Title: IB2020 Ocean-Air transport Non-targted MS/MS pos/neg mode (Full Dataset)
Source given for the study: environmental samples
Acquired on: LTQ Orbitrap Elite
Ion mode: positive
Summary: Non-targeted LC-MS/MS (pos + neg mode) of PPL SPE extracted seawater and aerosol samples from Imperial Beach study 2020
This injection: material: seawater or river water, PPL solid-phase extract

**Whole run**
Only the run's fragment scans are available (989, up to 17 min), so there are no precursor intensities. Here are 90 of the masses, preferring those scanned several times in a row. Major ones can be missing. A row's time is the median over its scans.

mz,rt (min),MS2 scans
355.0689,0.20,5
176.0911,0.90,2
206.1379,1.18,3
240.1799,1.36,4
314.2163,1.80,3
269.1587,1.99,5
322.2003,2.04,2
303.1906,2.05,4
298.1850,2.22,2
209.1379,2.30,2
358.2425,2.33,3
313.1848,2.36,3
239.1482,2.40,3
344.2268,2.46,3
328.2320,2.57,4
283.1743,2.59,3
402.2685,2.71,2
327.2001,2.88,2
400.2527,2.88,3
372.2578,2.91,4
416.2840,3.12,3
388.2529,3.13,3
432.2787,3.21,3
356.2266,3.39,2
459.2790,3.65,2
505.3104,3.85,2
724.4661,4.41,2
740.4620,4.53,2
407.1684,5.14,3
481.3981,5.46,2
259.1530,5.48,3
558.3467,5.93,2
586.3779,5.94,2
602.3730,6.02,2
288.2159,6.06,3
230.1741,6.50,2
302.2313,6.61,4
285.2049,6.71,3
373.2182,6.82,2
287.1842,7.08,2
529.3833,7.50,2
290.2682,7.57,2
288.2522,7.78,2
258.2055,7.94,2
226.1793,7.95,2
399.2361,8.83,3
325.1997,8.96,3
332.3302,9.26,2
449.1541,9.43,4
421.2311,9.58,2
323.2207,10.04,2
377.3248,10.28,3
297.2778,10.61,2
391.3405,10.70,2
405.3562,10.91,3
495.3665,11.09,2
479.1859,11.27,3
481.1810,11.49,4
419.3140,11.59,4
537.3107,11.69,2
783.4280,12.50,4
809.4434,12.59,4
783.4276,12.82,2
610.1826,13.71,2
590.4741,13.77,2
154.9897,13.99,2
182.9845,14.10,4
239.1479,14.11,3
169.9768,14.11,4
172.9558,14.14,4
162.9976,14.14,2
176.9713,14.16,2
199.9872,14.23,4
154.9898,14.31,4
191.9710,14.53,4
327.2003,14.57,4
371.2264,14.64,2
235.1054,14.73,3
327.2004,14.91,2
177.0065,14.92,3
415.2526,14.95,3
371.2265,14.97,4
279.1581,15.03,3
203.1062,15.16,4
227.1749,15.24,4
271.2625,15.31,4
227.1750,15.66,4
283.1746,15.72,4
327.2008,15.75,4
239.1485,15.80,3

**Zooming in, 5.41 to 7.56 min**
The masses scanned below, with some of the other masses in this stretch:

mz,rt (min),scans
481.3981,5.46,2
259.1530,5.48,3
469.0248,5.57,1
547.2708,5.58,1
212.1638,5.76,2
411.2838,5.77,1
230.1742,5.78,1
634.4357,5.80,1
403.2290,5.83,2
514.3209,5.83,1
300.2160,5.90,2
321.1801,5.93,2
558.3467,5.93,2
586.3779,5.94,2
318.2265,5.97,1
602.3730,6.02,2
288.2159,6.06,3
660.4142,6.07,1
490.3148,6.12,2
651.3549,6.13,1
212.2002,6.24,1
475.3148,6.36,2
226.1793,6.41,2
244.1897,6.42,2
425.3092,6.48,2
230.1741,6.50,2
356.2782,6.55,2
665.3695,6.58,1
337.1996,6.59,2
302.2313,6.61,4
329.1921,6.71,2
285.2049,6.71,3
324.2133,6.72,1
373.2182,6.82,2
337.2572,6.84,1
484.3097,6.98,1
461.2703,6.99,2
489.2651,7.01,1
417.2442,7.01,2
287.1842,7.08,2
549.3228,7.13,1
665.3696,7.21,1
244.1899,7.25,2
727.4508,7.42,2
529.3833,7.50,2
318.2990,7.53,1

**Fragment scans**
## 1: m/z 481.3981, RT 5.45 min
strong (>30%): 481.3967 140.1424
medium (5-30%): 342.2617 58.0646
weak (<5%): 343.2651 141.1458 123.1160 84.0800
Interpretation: Ion C28H53N2O4+, likely [M+H]+ of C28H52N2O4; structure open.
Peak formulas, by exact mass: 58.0646 C3H8N+; 123.1160 C9H15+; 140.1424 C9H18N+; 342.2617 C19H36NO4+; 481.3967 C28H53N2O4+ precursor

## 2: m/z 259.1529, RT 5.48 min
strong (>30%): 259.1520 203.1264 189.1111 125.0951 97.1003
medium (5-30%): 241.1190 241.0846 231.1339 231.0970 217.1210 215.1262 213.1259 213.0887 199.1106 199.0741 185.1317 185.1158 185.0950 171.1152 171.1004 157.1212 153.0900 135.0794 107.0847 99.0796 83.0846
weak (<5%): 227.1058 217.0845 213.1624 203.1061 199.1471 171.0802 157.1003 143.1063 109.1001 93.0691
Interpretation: Ion C13H23O5+, likely [M+H]+ of C13H22O5; structure open.
Peak formulas, by exact mass: 83.0846 C6H11+; 93.0691 C7H9+; 97.1003 C7H13+; 99.0796 C6H11O+; 107.0847 C8H11+; 125.0951 C8H13O+; 135.0794 C9H11O+; 143.1063 C8H15O2+; 153.0900 C9H13O2+; 157.1003 C12H13+; 157.1212 C9H17O2+; 171.0802 C12H11O+; 171.1004 C9H15O3+ (C4H8O2 lost); 185.1158 C10H17O3+ (C3H6O2 lost); 189.1111 C9H17O4+ (C4H6O lost); 203.1264 C10H19O4+ (C3H4O lost); 215.1262 C11H19O4+ (C2H4O lost); 259.1520 C13H23O5+ precursor

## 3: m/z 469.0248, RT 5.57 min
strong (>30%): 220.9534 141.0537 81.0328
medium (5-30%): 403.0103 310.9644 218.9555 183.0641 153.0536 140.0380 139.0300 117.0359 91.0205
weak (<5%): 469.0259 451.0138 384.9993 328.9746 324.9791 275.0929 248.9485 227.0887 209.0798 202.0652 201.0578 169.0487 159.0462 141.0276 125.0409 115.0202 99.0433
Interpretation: Fragments with one fitting formula: 153.0536 C8H9O3+, 141.0537 C7H9O3+, 81.0328 C5H5O+.

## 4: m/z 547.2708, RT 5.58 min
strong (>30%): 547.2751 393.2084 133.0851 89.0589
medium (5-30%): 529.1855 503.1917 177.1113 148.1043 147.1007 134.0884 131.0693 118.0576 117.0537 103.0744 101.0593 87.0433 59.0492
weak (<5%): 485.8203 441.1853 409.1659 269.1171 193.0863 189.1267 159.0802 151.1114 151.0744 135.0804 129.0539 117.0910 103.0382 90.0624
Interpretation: Fragments with one fitting formula: 147.1007 C7H15O3+, 133.0851 C6H13O3+, 131.0693 C6H11O3+, 117.0537 C5H9O3+, 103.0744 C5H11O2+, 101.0593 C5H9O2+, 89.0589 C4H9O2+, 87.0433 C4H7O2+, 59.0492 C3H7O+. Possible markers: 133.0851 (polyethylene glycol unit), 89.0589 (polyethylene glycol unit). Candidate ion formulas, none certain: C24H44NaO12+, score 0.24.

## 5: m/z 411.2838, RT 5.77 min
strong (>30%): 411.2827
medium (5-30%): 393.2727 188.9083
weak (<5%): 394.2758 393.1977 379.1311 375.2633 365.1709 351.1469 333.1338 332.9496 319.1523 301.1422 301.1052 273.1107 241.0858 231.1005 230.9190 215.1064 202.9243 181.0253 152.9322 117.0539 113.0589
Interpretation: Ion C22H39N2O5+, likely [M+H]+ of C22H38N2O5; structure open. This scan alone may not settle the call.
Peak formulas, by exact mass: 113.0589 C6H9O2+; 393.2727 C22H37N2O4+ (H2O lost); 411.2827 C22H39N2O5+ precursor

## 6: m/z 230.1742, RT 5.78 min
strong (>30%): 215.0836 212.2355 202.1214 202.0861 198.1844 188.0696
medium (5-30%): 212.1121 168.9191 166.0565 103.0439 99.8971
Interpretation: The ion is C12H24NO3+.

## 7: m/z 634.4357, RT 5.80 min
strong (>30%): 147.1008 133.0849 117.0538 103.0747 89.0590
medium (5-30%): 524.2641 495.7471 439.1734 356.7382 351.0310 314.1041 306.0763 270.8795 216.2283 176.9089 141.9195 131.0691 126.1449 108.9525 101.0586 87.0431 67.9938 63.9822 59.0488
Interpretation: Ion C29H64NO13+, likely [M+NH4]+ of C29H60O13; structure open.
Peak formulas, by exact mass: 59.0488 C3H7O+; 87.0431 C4H7O2+; 89.0590 C4H9O2+; 101.0586 C5H9O2+; 103.0747 C5H11O2+; 117.0538 C5H9O3+; 131.0691 C6H11O3+; 133.0849 C6H13O3+; 147.1008 C7H15O3+
Structure candidates for C29H60O13 [M+NH4]+, most likely first: CCCCOCCOCCOCCOCCOCCOCCOCCOCCOCCOCCOCCOCCOC: 0.13; something else: 0.87

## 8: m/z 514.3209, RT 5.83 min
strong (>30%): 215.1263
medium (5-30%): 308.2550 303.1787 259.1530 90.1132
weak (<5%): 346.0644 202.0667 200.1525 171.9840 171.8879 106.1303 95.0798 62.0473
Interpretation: Ion C23H48NO11+, likely [M+NH4]+ of C23H44O11; structure open. This scan alone may not settle the call.
Peak formulas, by exact mass: 215.1263 C11H19O4+; 259.1530 C13H23O5+

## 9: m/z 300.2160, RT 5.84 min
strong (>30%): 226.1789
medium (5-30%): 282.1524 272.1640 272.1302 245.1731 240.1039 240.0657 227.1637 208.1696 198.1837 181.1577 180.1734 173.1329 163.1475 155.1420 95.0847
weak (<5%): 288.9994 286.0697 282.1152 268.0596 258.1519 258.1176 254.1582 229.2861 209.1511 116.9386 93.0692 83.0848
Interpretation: Ion C16H30NO4+, likely [M+H]+ of C16H29NO4; structure open.
Peak formulas, by exact mass: 95.0847 C7H11+; 155.1420 C10H19O+; 163.1475 C12H19+; 180.1734 C12H22N+; 181.1577 C12H21O+; 198.1837 C12H24NO+; 226.1789 C13H24NO2+ (C3H6O2 lost); 245.1731 C13H25O4+ (C3H5N lost)

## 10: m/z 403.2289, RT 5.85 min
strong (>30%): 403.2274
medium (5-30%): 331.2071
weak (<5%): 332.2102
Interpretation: The ion is C18H36NaO8+. This scan alone may not settle the call.
Peak formulas, by exact mass: 331.2071 C15H32NaO6+ (C3H4O2 lost); 403.2274 C18H36NaO8+ precursor

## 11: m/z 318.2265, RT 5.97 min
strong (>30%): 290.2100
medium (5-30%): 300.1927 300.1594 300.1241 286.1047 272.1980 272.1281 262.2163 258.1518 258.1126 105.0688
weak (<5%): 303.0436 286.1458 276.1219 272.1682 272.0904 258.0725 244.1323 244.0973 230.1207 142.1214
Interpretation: The ion is C16H32NO5+. This scan alone may not settle the call.

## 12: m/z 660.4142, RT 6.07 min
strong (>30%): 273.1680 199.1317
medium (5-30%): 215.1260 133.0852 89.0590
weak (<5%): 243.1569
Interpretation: Candidate ion formulas, none certain: C30H62NO14+, score 0.67. Top candidate: [M+NH4]+ of C30H58O14. Under C30H62NO14+: fragments: 273.1680 C14H25O5+, 215.1260 C11H19O4+, 199.1317 C11H19O3+, 133.0852 C6H13O3+, 89.0590 C4H9O2+.

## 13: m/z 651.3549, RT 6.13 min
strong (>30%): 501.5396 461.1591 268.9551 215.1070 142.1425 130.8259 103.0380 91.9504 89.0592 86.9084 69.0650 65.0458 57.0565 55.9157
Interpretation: Tentative composition C29H56NaO14+. This ion alone may not settle the call.

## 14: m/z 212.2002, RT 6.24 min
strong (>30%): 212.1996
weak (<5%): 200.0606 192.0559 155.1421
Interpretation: Tentative composition C13H26NO+. This spectrum alone may not be enough to confirm it.

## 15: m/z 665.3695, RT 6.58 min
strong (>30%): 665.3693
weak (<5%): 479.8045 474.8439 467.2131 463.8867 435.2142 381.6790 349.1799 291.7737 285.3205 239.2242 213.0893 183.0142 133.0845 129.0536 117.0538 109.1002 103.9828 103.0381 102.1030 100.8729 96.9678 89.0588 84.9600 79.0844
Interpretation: The ion is C30H58NaO14+. This ion alone may not settle the call.

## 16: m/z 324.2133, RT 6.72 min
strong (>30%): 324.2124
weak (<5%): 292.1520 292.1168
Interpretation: The ion is C16H31NNaO4+. This ion alone may not settle the call.

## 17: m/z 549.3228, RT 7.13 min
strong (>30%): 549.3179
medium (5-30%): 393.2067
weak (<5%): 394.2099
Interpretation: Ion C25H50NaO11+, likely [M+Na]+ of C25H50O11; structure open. This ion alone may not settle the call.
Peak formulas, by exact mass: 393.2067 C16H34NaO9+; 549.3179 C25H50NaO11+ precursor

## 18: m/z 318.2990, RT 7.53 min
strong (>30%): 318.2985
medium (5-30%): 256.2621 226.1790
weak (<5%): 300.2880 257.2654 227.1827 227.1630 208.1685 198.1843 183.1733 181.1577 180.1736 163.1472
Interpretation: Ion C18H40NO3+, likely [M+H]+ of C18H39NO3; structure open.
Peak formulas, by exact mass: 163.1472 C12H19+; 256.2621 C16H34NO+ (C2H6O2 lost); 300.2880 C18H38NO2+ (H2O lost); 318.2985 C18H40NO3+ precursor

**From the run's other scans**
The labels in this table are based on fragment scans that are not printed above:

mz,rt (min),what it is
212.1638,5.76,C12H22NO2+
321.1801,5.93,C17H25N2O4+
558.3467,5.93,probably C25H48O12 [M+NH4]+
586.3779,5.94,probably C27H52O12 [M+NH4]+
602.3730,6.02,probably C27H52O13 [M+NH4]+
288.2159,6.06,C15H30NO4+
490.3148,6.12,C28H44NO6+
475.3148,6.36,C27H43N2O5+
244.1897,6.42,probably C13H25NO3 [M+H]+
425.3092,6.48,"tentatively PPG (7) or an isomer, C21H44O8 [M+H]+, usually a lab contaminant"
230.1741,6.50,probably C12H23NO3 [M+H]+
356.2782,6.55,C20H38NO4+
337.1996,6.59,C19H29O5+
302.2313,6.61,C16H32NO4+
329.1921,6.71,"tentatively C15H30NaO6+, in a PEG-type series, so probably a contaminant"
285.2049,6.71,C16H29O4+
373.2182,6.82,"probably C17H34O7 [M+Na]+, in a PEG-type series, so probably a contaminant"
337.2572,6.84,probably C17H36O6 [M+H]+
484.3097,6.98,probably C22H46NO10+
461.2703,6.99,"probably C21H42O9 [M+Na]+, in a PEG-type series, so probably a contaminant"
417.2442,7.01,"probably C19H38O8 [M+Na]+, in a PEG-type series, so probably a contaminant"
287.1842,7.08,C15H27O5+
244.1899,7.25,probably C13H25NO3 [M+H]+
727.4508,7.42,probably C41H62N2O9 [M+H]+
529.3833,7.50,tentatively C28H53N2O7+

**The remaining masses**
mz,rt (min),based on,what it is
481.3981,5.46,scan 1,probably C28H52N2O4 [M+H]+
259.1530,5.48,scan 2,probably C13H22O5 [M+H]+
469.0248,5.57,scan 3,unlabelled
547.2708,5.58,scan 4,unlabelled
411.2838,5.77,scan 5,probably C22H38N2O5 [M+H]+
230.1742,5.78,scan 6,probably C12H24NO3+
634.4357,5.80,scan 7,probably C29H60O13 [M+NH4]+
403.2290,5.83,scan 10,probably C18H36NaO8+
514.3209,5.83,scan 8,probably C23H44O11 [M+NH4]+
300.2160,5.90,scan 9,probably C16H29NO4 [M+H]+
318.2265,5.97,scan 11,probably C16H32NO5+
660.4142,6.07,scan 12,unlabelled
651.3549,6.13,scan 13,tentatively C29H56NaO14+
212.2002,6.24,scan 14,tentatively C13H26NO+
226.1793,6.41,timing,probably [M+H-H2O]+ of the molecule that gives 244.1897 (C13H25NO3)
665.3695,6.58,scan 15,probably C30H58NaO14+
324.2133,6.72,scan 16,probably C16H31NNaO4+
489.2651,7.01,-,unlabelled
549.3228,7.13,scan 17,"probably C25H50O11 [M+Na]+, in a PEG-type series, so probably a contaminant"
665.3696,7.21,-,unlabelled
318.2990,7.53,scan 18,probably C18H39NO3 [M+H]+

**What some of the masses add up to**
- At 6.42 min, 2 masses probably come from one molecule, C13H25NO3: 244.1897 [M+H]+ and 226.1793 [M+H-H2O]+.